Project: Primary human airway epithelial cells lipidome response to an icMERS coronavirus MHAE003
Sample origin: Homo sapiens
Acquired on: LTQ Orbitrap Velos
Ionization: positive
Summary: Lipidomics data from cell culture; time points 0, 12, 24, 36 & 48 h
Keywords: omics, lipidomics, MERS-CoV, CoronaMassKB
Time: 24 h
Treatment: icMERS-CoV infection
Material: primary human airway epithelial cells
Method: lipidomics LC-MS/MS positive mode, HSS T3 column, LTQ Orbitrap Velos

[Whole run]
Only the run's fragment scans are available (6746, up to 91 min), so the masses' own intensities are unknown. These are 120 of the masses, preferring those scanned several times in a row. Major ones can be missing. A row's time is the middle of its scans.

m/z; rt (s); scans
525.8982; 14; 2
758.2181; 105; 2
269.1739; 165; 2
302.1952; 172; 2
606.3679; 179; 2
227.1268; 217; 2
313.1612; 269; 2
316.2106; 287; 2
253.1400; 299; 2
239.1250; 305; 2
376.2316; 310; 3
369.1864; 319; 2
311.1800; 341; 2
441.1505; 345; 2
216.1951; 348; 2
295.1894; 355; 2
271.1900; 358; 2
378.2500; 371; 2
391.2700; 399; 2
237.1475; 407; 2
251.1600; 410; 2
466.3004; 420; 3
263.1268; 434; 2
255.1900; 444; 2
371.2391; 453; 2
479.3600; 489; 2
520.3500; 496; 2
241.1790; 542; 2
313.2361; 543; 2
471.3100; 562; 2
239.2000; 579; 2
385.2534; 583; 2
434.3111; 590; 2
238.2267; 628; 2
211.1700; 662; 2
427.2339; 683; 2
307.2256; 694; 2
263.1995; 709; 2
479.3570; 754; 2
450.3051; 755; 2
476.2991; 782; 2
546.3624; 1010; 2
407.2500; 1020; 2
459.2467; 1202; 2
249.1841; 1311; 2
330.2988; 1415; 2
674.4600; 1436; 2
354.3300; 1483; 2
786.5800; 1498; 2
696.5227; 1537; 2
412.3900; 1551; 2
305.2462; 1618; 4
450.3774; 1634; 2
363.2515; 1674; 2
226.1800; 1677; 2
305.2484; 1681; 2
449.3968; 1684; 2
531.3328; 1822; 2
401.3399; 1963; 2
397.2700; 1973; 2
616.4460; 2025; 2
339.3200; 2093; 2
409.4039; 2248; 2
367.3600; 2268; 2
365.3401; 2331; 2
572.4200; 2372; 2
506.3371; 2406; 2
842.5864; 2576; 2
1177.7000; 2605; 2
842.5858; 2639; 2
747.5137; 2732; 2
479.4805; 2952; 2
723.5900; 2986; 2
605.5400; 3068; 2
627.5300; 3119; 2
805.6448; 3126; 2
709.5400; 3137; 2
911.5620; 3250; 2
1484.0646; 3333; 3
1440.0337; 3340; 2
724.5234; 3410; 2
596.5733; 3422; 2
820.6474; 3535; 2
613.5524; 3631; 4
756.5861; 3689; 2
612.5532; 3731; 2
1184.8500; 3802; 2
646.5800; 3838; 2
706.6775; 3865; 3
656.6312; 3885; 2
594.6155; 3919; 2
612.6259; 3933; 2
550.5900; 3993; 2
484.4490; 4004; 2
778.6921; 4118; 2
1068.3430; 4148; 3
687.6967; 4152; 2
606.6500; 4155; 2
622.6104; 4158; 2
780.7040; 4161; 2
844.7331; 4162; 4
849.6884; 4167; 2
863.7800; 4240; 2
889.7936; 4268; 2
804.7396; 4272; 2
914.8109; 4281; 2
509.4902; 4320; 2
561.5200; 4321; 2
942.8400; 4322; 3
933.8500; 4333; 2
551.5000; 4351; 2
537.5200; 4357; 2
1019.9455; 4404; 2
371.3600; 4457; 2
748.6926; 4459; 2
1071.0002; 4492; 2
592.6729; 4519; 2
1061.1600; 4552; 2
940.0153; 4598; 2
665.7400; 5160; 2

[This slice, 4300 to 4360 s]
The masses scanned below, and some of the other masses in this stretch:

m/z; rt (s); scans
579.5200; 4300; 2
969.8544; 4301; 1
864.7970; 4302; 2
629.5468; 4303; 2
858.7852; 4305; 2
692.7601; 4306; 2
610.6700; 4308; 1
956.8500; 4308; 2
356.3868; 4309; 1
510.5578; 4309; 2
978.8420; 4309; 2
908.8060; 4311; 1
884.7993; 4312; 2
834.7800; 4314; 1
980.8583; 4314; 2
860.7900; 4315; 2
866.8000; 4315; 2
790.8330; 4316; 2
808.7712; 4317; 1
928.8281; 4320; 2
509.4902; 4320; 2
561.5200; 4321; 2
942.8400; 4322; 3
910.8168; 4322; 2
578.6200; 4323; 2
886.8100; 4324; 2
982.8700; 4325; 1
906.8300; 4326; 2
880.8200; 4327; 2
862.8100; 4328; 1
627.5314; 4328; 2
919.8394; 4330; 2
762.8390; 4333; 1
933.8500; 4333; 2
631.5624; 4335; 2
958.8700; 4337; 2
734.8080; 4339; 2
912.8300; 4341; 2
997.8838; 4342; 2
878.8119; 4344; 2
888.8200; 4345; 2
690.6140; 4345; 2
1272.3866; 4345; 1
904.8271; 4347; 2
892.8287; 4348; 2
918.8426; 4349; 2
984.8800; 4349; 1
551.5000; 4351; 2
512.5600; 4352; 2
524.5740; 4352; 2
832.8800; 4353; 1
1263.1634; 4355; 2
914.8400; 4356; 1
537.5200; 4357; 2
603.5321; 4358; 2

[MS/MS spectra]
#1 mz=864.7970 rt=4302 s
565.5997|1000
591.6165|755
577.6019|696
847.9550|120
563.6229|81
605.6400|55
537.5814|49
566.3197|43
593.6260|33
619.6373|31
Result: Ion formula C54H106NO6+; adduct and structure open. This scan alone may not settle the call.

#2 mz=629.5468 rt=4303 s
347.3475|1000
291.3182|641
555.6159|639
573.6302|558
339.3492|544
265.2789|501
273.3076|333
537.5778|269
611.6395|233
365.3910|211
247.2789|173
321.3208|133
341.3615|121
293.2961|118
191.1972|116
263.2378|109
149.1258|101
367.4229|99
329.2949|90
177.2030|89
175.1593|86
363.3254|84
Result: Ion formula C41H73O4+; adduct and structure open. This scan alone may not settle the call. Much of the strong signal is not assigned to this ion.

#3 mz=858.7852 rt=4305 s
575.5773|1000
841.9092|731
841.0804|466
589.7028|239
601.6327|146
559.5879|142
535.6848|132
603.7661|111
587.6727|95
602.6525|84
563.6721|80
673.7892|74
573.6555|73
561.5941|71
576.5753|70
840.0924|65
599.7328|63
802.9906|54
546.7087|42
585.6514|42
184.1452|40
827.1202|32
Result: Tentative composition C55H104NO5+. This scan alone may not settle the call.

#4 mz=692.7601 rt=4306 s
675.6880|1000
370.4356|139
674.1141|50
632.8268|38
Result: Likely inorganic or metal-containing ion. This scan alone may not settle the call.

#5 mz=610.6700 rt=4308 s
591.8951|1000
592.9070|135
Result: Likely inorganic or metal-containing ion. This scan alone may not settle the call.

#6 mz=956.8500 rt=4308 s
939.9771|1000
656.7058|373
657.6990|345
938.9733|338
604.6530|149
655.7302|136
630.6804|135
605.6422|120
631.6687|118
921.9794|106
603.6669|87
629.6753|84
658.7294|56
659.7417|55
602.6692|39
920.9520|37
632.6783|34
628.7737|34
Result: Tentative composition C61H112NO6+. What was isolated is the M+2 isotope of that ion.

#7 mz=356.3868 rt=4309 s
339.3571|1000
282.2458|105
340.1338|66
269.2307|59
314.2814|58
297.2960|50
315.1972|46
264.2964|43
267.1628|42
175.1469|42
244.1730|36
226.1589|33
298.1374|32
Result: Tentative composition C23H50NO+.

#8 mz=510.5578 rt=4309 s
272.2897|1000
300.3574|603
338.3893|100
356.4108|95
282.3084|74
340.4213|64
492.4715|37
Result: Ion formula C34H72NO+; adduct and structure open. This scan alone may not settle the call. Much of the strong signal is not assigned to this ion.

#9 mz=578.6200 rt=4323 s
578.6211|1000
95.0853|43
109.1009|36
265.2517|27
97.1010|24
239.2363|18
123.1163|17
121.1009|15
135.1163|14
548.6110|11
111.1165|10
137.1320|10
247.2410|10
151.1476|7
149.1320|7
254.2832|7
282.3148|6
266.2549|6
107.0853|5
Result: C39H80NO+; most likely C39H79NO as [M+H]+. No structure assigned.
Annotated peaks:
- 578.6211 C39H80NO+ (precursor)
- 548.6110 C38H78N+
- 282.3148 C19H40N+
- 265.2517 C18H33O+
- 254.2832 C17H36N+
- 247.2410 C18H31+
- 239.2363 C16H31O+
- 151.1476 C11H19+
- 149.1320 C11H17+
- 137.1320 C10H17+
- 135.1163 C10H15+
- 123.1163 C9H15+
- 121.1009 C9H13+
- 111.1165 C8H15+
- 109.1009 C8H13+
- 107.0853 C8H11+
- 97.1010 C7H13+
- 95.0853 C7H11+
Ranked candidates for C39H79NO [M+H]+:
- 0.18 nonatriacontanamide, CCCCCCCCCCCCCCCCCCCCCCCCCCCCCCCCCCCCCCC(N)=O
- 0.82 other

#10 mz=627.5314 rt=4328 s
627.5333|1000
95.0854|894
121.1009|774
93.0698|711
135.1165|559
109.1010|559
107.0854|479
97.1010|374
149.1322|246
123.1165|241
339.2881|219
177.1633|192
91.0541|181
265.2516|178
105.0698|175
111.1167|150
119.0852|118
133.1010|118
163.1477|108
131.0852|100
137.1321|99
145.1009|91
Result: C41H71O4+; most likely C41H72O5 as [M+H-H2O]+. No structure assigned.
Annotated peaks:
- 627.5333 C41H71O4+ (precursor)
- 339.2881 C21H39O3+
- 265.2516 C18H33O+
- 177.1633 C13H21+
- 163.1477 C12H19+
- 149.1322 C11H17+
- 145.1009 C11H13+
- 137.1321 C10H17+
- 135.1165 C10H15+
- 133.1010 C10H13+
- 131.0852 C10H11+
- 123.1165 C9H15+
- 121.1009 C9H13+
- 119.0852 C9H11+
- 111.1167 C8H15+
- 109.1010 C8H13+
- 107.0854 C8H11+
- 105.0698 C8H9+
- 97.1010 C7H13+
- 95.0854 C7H11+
- 93.0698 C7H9+
- 91.0541 C7H7+

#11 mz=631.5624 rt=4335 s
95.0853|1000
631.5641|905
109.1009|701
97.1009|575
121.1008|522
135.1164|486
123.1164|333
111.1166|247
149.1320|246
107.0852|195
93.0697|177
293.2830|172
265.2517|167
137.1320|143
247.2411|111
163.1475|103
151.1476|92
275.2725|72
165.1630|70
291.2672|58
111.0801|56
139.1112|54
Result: Ion formula C41H75O4+; adduct and structure open.
Annotated peaks:
- 631.5641 C41H75O4+ (precursor)
- 293.2830 C20H37O+
- 291.2672 C20H35O+
- 275.2725 C20H35+
- 265.2517 C18H33O+
- 247.2411 C18H31+
- 165.1630 C12H21+
- 163.1475 C12H19+
- 151.1476 C11H19+
- 149.1320 C11H17+
- 139.1112 C9H15O+
- 137.1320 C10H17+
- 135.1164 C10H15+
- 123.1164 C9H15+
- 121.1008 C9H13+
- 111.1166 C8H15+
- 111.0801 C7H11O+
- 109.1009 C8H13+
- 107.0852 C8H11+
- 97.1009 C7H13+
- 95.0853 C7H11+
- 93.0697 C7H9+

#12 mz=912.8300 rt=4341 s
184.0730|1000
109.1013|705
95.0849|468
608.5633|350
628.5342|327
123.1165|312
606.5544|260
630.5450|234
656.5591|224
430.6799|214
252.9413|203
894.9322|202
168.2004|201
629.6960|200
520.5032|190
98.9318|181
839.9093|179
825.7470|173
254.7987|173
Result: By mass alone: 123.1165 C9H15+, 109.1013 C8H13+, 95.0849 C7H11+.

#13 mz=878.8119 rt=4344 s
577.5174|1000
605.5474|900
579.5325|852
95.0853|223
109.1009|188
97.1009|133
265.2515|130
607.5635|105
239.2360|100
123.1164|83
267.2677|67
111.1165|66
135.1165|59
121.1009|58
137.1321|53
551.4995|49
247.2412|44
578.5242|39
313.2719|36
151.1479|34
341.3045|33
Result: triacylglycerol; TG 52:1; C55H104O6; [M+NH4]+. Only the total of carbons and double bonds is known.
Annotated peaks:
- 607.5635 C39H75O4+
- 605.5474 C39H73O4+
- 579.5325 C37H71O4+
- 577.5174 C37H69O4+
- 551.4995 C35H67O4+
- 267.2677 C18H35O+
- 265.2515 C18H33O+
- 247.2412 C18H31+
- 239.2360 C16H31O+
- 137.1321 C10H17+
- 135.1165 C10H15+
- 123.1164 C9H15+
- 121.1009 C9H13+
- 111.1165 C8H15+
- 109.1009 C8H13+
- 97.1009 C7H13+
- 95.0853 C7H11+

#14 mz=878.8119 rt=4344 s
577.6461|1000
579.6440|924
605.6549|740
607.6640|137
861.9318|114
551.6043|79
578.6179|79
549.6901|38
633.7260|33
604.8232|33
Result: Ion formula C55H108NO6+; adduct and structure open. This scan alone may not settle the call.
Annotated peaks:
- 605.6549 C42H85O+
- 579.6440 C40H83O+

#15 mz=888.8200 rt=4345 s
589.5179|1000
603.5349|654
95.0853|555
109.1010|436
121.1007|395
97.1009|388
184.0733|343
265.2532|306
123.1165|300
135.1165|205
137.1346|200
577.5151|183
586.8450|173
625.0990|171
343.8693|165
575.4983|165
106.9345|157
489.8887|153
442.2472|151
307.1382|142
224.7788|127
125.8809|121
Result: By mass alone: 135.1165 C10H15+, 123.1165 C9H15+, 121.1007 C9H13+, 109.1010 C8H13+, 97.1009 C7H13+, 95.0853 C7H11+.

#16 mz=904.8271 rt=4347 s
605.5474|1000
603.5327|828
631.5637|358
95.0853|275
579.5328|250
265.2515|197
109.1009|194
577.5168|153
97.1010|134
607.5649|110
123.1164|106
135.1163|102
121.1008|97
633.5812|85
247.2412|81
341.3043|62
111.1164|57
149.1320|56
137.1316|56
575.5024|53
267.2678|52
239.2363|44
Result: Level 3: TG 54:2 | C57H106O6 | [M+NH4]+.
Annotated peaks:
- 633.5812 C41H77O4+
- 631.5637 C41H75O4+
- 607.5649 C39H75O4+
- 605.5474 C39H73O4+
- 603.5327 C39H71O4+
- 579.5328 C37H71O4+
- 577.5168 C37H69O4+
- 575.5024 C37H67O4+
- 341.3043 C21H41O3+
- 267.2678 C18H35O+
- 265.2515 C18H33O+
- 247.2412 C18H31+
- 239.2363 C16H31O+
- 149.1320 C11H17+
- 137.1316 C10H17+
- 135.1163 C10H15+
- 123.1164 C9H15+
- 121.1008 C9H13+
- 111.1164 C8H15+
- 109.1009 C8H13+
- 97.1010 C7H13+
- 95.0853 C7H11+

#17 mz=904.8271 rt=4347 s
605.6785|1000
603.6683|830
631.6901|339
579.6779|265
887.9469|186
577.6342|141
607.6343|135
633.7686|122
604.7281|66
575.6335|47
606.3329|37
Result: Tentative composition C57H110NO6+.
Annotated peaks:
- 607.6343 C41H83O2+

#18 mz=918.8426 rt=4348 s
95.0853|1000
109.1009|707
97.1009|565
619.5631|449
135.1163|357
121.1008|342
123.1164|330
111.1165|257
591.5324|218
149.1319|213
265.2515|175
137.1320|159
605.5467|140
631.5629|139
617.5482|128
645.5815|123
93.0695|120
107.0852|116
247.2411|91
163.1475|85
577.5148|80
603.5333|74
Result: Tentative composition C58H112NO6+.
Annotated peaks:
- 645.5815 C42H77O4+
- 631.5629 C41H75O4+
- 619.5631 C40H75O4+
- 617.5482 C40H73O4+
- 605.5467 C39H73O4+
- 603.5333 C39H71O4+
- 591.5324 C38H71O4+
- 577.5148 C37H69O4+
- 265.2515 C18H33O+
- 247.2411 C18H31+
- 163.1475 C12H19+
- 149.1319 C11H17+
- 137.1320 C10H17+
- 135.1163 C10H15+
- 123.1164 C9H15+
- 121.1008 C9H13+
- 111.1165 C8H15+
- 109.1009 C8H13+
- 107.0852 C8H11+
- 97.1009 C7H13+
- 95.0853 C7H11+
- 93.0695 C7H9+

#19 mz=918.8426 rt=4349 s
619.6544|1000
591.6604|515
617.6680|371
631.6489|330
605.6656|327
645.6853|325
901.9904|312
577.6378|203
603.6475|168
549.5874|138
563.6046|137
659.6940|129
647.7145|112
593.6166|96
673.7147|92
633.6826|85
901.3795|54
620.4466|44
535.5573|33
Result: Tentative composition C58H112NO6+.

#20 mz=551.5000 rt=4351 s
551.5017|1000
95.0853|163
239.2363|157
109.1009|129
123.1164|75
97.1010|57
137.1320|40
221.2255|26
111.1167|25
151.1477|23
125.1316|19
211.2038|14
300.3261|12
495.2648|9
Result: Ion formula C35H67O4+; adduct and structure open.
Annotated peaks:
- 551.5017 C35H67O4+ (precursor)
- 239.2363 C16H31O+
- 221.2255 C16H29+
- 211.2038 C14H27O+
- 151.1477 C11H19+
- 137.1320 C10H17+
- 125.1316 C9H17+
- 123.1164 C9H15+
- 111.1167 C8H15+
- 109.1009 C8H13+
- 97.1010 C7H13+
- 95.0853 C7H11+

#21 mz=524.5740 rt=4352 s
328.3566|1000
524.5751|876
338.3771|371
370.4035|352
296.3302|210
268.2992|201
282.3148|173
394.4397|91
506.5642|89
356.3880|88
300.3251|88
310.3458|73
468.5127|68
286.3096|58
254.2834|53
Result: Ion formula C35H74NO+; adduct and structure open. Class: Organonitrogen compounds.
Annotated peaks:
- 524.5751 C35H74NO+ (precursor)
- 506.5642 C35H72N+
- 468.5127 C31H66NO+
- 394.4397 C27H56N+
- 370.4035 C24H52NO+
- 356.3880 C23H50NO+
- 338.3771 C23H48N+
- 328.3566 C21H46NO+
- 310.3458 C21H44N+
- 300.3251 C19H42NO+
- 296.3302 C20H42N+
- 286.3096 C18H40NO+
- 282.3148 C19H40N+
- 268.2992 C18H38N+
- 254.2834 C17H36N+

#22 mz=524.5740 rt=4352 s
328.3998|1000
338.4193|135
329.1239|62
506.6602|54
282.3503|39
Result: Ion formula C35H74NO+; adduct and structure open. This scan alone may not settle the call. Much of the strong signal is not assigned to this ion.

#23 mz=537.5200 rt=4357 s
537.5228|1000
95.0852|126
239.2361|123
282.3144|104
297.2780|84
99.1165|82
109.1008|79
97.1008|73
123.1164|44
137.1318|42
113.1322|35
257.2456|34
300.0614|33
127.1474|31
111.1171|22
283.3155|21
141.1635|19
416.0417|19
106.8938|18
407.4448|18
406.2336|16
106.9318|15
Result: By mass alone: 141.1635 C10H21+, 137.1318 C10H17+, 127.1474 C9H19+, 123.1164 C9H15+, 113.1322 C8H17+, 111.1171 C8H15+, 109.1008 C8H13+, 99.1165 C7H15+, 97.1008 C7H13+, 95.0852 C7H11+.

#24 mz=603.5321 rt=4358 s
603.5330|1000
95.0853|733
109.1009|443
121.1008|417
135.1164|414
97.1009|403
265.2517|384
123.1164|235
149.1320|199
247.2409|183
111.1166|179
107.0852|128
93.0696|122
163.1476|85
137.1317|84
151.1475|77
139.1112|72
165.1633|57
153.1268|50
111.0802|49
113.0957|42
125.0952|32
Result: C39H71O4+; most likely C39H72O5 as [M+H-H2O]+. No structure assigned. Class: Glycerolipids.
Annotated peaks:
- 603.5330 C39H71O4+ (precursor)
- 265.2517 C18H33O+
- 247.2409 C18H31+
- 165.1633 C12H21+
- 163.1476 C12H19+
- 153.1268 C10H17O+
- 151.1475 C11H19+
- 149.1320 C11H17+
- 139.1112 C9H15O+
- 137.1317 C10H17+
- 135.1164 C10H15+
- 125.0952 C8H13O+
- 123.1164 C9H15+
- 121.1008 C9H13+
- 113.0957 C7H13O+
- 111.1166 C8H15+
- 111.0802 C7H11O+
- 109.1009 C8H13+
- 107.0852 C8H11+
- 97.1009 C7H13+
- 95.0853 C7H11+
- 93.0696 C7H9+

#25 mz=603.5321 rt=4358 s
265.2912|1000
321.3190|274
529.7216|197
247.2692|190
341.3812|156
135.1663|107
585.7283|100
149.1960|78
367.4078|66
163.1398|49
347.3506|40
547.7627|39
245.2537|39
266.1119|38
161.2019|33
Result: Tentative composition C39H71O4+.

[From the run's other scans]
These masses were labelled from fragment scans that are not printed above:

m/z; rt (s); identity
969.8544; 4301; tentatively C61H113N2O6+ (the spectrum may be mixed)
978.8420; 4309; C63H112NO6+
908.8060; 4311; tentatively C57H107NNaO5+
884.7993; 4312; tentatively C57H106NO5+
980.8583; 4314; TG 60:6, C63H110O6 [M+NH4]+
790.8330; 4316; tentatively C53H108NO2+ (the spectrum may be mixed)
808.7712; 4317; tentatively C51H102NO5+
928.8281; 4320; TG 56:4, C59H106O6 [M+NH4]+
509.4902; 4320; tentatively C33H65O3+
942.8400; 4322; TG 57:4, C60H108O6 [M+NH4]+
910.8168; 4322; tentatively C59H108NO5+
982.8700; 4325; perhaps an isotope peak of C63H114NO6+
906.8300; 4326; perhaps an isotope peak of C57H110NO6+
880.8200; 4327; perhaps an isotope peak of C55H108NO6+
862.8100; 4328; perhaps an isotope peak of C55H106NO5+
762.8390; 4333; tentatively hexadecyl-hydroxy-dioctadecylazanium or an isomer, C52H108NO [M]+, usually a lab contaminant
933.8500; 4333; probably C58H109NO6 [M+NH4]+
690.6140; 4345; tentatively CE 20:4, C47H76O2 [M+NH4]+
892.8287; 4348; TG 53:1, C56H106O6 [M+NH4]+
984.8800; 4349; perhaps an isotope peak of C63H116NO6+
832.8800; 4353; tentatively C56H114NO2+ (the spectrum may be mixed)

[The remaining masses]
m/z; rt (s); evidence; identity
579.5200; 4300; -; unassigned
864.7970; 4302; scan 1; probably C54H106NO6+
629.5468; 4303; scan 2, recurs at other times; probably C41H73O4+ (the spectrum may be mixed) (perhaps background, or a peak's tail)
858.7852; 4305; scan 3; tentatively C55H104NO5+
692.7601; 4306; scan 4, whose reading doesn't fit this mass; unassigned
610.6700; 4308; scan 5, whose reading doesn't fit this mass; unassigned
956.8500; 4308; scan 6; perhaps an isotope peak of C61H112NO6+
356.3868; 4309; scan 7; tentatively C23H50NO+
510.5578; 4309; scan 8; probably C34H72NO+ (the spectrum may be mixed)
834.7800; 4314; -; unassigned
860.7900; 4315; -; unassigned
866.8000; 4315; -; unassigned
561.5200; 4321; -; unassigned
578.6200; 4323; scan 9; probably C39H79NO [M+H]+
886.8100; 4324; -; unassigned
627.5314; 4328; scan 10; probably C41H72O5 [M+H-H2O]+
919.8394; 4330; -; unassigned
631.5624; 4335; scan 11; C41H75O4+
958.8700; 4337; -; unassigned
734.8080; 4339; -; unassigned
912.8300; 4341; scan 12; unassigned
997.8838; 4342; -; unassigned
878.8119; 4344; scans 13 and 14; TG 52:1, C55H104O6 [M+NH4]+
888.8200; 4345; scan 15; unassigned
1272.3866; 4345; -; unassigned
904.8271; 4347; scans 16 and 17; TG 54:2, C57H106O6 [M+NH4]+
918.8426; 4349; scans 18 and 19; tentatively C58H112NO6+
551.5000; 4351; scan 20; C35H67O4+
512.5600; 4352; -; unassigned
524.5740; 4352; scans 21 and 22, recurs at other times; C35H74NO+ (perhaps background, or a peak's tail)
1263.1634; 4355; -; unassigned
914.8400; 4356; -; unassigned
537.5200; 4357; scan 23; unassigned
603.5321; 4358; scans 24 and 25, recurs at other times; probably C39H72O5 [M+H-H2O]+ (perhaps background, or a peak's tail)